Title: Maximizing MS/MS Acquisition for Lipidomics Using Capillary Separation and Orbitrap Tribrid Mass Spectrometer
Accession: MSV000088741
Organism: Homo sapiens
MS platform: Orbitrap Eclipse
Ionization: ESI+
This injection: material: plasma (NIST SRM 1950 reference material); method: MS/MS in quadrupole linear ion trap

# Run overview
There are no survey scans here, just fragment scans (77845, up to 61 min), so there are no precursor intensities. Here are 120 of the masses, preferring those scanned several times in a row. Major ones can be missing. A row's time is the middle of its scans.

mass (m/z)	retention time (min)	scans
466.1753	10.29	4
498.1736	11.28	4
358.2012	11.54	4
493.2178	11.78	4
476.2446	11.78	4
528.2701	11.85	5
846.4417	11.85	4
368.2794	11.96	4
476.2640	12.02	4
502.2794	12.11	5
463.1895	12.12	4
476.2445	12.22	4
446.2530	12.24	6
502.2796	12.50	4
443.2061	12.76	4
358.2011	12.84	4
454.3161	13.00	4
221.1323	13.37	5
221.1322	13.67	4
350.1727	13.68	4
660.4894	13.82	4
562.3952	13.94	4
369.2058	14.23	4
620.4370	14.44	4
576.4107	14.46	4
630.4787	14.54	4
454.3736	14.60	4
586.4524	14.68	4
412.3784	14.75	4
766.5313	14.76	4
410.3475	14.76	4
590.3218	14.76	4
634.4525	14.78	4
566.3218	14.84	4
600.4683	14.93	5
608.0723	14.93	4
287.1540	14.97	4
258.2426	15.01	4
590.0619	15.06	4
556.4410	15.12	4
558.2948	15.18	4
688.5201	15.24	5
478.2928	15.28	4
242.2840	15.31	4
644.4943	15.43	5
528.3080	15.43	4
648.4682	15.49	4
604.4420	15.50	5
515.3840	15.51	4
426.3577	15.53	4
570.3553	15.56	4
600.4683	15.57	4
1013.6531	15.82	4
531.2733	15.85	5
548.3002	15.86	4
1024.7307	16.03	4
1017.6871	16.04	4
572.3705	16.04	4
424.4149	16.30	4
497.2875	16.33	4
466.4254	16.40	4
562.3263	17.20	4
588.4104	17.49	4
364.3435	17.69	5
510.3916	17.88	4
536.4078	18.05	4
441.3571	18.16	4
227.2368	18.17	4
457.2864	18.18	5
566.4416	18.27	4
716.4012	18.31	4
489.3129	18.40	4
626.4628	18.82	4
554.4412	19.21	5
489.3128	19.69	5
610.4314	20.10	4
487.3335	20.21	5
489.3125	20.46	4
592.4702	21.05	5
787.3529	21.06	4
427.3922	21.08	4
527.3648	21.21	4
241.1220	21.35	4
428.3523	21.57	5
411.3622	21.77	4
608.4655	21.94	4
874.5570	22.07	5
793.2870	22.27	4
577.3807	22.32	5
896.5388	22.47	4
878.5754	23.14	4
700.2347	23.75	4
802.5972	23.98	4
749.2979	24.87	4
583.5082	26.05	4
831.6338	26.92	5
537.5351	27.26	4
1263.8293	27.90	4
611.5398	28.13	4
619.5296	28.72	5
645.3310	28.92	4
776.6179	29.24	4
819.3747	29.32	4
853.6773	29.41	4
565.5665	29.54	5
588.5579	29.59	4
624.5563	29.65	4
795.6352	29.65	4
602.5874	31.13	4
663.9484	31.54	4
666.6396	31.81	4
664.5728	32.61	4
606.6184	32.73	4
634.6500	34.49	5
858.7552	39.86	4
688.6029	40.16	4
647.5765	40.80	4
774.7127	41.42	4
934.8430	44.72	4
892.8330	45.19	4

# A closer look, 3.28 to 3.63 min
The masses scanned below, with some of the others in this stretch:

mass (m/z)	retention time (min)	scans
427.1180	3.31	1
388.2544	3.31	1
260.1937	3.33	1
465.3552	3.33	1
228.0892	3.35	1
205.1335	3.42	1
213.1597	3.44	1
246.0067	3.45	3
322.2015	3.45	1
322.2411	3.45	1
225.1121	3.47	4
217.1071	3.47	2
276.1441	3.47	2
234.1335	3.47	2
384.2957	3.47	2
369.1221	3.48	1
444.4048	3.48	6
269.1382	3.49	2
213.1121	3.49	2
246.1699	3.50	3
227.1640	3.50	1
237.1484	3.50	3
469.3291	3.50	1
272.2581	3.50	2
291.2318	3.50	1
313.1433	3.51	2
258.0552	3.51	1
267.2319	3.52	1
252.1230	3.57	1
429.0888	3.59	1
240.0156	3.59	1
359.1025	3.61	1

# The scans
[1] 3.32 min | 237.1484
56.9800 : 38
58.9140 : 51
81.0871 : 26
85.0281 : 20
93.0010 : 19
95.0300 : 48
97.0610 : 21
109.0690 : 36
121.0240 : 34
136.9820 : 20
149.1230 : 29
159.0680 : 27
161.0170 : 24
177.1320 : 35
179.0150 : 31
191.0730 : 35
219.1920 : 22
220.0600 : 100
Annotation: Ion formula probably C14H21O3+. Some main peaks are unassigned, so the spectrum may be mixed.

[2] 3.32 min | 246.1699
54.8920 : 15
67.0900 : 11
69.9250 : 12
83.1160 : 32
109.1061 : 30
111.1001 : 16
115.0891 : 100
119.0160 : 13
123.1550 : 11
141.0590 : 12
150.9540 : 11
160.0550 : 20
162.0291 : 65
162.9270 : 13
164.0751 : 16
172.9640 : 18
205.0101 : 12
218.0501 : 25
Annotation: Ion formula probably C12H24NO4+. Some main peaks are unassigned, so the spectrum may be mixed.

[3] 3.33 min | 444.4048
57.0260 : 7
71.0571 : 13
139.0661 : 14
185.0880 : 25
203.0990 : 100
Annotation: Ion formula probably C26H54NO4+. This ion alone may not settle the call. Some main peaks are unassigned, so the spectrum may be mixed.

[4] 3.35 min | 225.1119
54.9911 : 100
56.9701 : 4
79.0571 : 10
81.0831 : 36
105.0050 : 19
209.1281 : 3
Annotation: Composition C12H17O4+; not identified further. This scan alone may not settle the call. Some main peaks are unassigned, so the spectrum may be mixed.

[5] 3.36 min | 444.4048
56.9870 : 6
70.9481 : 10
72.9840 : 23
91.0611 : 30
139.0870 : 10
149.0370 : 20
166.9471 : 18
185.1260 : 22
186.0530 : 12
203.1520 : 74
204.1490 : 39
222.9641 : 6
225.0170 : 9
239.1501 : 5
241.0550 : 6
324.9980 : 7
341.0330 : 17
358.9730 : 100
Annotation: Ion formula probably C26H54NO4+. This scan alone may not settle the call. Some main peaks are unassigned, so the spectrum may be mixed.

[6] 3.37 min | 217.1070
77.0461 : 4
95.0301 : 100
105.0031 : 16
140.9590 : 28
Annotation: Ion formula probably C10H17O5+. This ion alone may not settle the call. Some main peaks are unassigned, so the spectrum may be mixed.

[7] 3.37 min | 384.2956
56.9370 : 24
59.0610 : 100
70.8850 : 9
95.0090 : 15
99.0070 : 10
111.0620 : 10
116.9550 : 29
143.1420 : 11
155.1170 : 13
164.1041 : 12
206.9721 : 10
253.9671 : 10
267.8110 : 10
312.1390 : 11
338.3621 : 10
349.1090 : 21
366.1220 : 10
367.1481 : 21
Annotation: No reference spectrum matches. No formula scored well.

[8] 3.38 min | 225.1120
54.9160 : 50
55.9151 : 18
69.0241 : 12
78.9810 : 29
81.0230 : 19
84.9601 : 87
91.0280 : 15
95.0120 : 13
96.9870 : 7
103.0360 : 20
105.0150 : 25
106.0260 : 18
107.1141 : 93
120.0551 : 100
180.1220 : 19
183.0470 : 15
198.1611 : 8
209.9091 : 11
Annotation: Composition C12H17O4+; not identified further. This scan alone may not settle the call. Some main peaks are unassigned, so the spectrum may be mixed.

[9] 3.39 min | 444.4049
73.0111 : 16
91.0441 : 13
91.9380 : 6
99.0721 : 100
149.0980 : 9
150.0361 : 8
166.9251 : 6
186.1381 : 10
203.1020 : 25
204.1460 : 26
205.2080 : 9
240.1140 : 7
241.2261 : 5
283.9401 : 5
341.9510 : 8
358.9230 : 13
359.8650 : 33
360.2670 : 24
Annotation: Ion formula probably C26H54NO4+. Some main peaks are unassigned, so the spectrum may be mixed.

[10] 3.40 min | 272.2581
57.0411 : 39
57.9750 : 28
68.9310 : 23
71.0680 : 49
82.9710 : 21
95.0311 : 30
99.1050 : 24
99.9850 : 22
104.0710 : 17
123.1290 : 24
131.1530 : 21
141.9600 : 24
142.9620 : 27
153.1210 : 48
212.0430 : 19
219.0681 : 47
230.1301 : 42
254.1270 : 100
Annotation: Ion formula probably C16H34NO2+. Some main peaks are unassigned, so the spectrum may be mixed.

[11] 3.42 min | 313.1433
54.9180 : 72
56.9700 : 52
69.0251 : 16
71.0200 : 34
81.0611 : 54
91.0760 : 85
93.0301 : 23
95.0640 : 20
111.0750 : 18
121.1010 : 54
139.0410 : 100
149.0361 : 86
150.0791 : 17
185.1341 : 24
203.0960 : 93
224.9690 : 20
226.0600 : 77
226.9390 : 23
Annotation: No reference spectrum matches. No formula scored well.

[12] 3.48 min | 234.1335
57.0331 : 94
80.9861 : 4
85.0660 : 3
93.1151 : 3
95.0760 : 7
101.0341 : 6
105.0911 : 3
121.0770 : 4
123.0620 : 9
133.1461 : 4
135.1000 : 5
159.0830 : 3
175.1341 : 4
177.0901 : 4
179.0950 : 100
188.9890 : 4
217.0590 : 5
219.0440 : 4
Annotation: Ion formula probably C10H20NO5+.

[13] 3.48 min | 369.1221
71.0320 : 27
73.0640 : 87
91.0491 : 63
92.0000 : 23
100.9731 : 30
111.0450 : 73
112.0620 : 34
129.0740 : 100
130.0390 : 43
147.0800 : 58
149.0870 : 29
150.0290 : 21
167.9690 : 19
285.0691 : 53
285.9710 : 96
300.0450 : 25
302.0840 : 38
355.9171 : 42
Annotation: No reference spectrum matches. No formula scored well.

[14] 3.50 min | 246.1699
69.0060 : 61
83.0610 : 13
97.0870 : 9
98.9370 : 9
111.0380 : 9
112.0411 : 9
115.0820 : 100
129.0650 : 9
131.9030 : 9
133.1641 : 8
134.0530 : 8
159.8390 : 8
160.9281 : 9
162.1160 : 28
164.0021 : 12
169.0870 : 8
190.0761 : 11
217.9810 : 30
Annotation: Ion formula probably C12H24NO4+. This scan alone may not settle the call. Some main peaks are unassigned, so the spectrum may be mixed.

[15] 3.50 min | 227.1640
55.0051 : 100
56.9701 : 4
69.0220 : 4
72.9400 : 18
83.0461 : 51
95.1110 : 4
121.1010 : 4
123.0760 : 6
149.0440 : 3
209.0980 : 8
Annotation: Composition C13H23O3+; not identified further. This scan alone may not settle the call. Some main peaks are unassigned, so the spectrum may be mixed.

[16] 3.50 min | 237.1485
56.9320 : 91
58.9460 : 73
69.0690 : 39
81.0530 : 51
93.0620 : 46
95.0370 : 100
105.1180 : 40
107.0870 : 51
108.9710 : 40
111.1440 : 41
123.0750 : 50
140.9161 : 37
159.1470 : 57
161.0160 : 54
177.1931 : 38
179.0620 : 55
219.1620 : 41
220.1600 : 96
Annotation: Ion formula probably C14H21O3+. Some main peaks are unassigned, so the spectrum may be mixed.

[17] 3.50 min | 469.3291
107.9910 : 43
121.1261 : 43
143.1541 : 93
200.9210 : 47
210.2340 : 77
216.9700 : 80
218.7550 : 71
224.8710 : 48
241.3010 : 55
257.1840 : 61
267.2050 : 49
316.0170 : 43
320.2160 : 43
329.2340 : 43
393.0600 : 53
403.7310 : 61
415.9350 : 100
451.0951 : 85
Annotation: Ion formula probably C28H46NaO4+. This ion alone may not settle the call.

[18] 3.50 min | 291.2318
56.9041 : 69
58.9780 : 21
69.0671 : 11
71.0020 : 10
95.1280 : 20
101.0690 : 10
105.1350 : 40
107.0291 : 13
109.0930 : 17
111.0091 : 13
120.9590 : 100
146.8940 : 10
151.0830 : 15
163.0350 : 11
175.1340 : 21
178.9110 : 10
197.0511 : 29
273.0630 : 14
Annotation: Ion formula probably C19H31O2+. Some main peaks are unassigned, so the spectrum may be mixed.

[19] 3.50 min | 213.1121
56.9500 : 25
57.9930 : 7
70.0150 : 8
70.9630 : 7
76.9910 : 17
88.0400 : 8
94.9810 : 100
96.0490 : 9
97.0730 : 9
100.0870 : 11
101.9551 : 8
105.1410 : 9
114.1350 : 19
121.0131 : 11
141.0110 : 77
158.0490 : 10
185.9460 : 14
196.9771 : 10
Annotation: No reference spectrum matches. No formula scored well.

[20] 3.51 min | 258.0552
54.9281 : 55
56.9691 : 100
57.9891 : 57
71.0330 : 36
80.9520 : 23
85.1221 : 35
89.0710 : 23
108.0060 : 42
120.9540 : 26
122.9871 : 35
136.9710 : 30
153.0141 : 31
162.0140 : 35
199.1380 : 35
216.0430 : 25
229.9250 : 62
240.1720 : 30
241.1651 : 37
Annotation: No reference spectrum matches. No formula scored well. Losses from the precursor: C2H2O to 216.0430.

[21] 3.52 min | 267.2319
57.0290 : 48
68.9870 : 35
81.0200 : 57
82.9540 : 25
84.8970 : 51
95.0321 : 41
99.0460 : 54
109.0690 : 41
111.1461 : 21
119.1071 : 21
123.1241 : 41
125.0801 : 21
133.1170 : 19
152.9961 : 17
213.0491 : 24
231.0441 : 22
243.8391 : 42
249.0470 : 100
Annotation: Ion formula probably C17H31O2+. Some main peaks are unassigned, so the spectrum may be mixed.

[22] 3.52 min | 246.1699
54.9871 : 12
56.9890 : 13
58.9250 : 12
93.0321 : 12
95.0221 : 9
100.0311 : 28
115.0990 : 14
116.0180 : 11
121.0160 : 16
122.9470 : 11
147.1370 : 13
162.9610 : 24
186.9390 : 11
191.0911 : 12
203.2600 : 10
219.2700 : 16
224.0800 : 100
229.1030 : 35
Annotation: Ion formula probably C12H24NO4+. Some main peaks are unassigned, so the spectrum may be mixed.

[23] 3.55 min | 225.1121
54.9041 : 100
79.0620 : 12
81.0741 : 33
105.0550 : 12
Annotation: Composition C12H17O4+; not identified further. This scan alone may not settle the call. Some main peaks are unassigned, so the spectrum may be mixed.

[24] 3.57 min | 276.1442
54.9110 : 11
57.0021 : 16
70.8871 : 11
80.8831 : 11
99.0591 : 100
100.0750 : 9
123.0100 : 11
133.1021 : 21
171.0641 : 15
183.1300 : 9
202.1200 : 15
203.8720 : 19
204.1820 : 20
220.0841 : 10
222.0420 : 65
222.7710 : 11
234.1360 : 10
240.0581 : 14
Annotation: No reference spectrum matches. No formula scored well.

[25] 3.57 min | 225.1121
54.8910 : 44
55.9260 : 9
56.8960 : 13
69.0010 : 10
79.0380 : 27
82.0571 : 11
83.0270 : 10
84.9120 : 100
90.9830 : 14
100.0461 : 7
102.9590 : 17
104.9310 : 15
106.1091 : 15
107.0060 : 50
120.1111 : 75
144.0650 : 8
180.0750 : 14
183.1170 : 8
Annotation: Composition C12H17O4+; not identified further. This scan alone may not settle the call. Some main peaks are unassigned, so the spectrum may be mixed.

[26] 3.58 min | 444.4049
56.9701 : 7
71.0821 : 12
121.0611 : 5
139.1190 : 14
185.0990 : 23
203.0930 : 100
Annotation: Ion formula probably C26H54NO4+.

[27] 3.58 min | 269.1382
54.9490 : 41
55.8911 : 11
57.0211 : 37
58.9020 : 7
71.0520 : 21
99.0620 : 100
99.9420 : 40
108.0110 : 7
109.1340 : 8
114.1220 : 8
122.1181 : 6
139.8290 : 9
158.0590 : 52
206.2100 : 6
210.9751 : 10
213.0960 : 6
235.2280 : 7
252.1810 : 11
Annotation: Ion formula probably C14H21O5+. This ion alone may not settle the call. Some main peaks are unassigned, so the spectrum may be mixed.

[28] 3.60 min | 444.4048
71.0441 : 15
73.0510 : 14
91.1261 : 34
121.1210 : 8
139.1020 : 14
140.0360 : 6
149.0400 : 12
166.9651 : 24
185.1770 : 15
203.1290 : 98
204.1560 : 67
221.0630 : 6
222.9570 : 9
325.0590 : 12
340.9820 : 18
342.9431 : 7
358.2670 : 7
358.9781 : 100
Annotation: Ion formula probably C26H54NO4+. Some main peaks are unassigned, so the spectrum may be mixed.

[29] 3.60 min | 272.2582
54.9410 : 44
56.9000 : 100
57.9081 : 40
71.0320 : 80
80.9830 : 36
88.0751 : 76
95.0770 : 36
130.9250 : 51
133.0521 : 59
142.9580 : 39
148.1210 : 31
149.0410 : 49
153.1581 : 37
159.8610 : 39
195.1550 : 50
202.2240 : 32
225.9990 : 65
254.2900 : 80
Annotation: Ion formula probably C16H34NO2+. Some main peaks are unassigned, so the spectrum may be mixed.

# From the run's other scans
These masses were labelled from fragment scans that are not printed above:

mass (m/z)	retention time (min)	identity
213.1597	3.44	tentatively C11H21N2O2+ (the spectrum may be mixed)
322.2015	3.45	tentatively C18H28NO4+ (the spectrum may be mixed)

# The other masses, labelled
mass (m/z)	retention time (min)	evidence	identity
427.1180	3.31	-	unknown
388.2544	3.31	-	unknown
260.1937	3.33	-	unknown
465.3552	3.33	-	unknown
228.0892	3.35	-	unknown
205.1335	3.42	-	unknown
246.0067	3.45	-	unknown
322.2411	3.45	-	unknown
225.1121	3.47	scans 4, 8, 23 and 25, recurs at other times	probably C12H17O4+ (the spectrum may be mixed) (perhaps background, or a peak's tail)
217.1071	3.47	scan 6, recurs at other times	tentatively C10H17O5+ (the spectrum may be mixed) (perhaps background, or a peak's tail)
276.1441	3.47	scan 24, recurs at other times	unknown (perhaps background, or a peak's tail)
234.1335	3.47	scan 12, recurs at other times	tentatively C10H20NO5+ (perhaps background, or a peak's tail)
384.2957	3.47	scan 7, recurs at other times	unknown (perhaps background, or a peak's tail)
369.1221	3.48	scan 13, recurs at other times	unknown (perhaps background, or a peak's tail)
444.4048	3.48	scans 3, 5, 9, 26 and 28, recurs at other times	tentatively C26H54NO4+ (the spectrum may be mixed) (perhaps background, or a peak's tail)
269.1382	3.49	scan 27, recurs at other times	tentatively C14H21O5+ (the spectrum may be mixed) (perhaps background, or a peak's tail)
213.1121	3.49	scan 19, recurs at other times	unknown (perhaps background, or a peak's tail)
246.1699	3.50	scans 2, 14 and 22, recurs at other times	tentatively C12H24NO4+ (the spectrum may be mixed) (perhaps background, or a peak's tail)
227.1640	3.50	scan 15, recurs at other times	probably C13H23O3+ (the spectrum may be mixed) (perhaps background, or a peak's tail)
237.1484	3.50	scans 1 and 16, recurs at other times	tentatively C14H21O3+ (the spectrum may be mixed) (perhaps background, or a peak's tail)
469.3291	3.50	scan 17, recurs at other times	tentatively C28H46NaO4+ (perhaps background, or a peak's tail)
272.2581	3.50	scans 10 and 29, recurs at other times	tentatively C16H34NO2+ (the spectrum may be mixed) (perhaps background, or a peak's tail)
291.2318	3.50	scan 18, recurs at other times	tentatively C19H31O2+ (the spectrum may be mixed) (perhaps background, or a peak's tail)
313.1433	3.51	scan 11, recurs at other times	unknown (perhaps background, or a peak's tail)
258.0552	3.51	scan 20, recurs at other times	unknown (perhaps background, or a peak's tail)
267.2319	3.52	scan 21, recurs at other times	tentatively C17H31O2+ (the spectrum may be mixed) (perhaps background, or a peak's tail)
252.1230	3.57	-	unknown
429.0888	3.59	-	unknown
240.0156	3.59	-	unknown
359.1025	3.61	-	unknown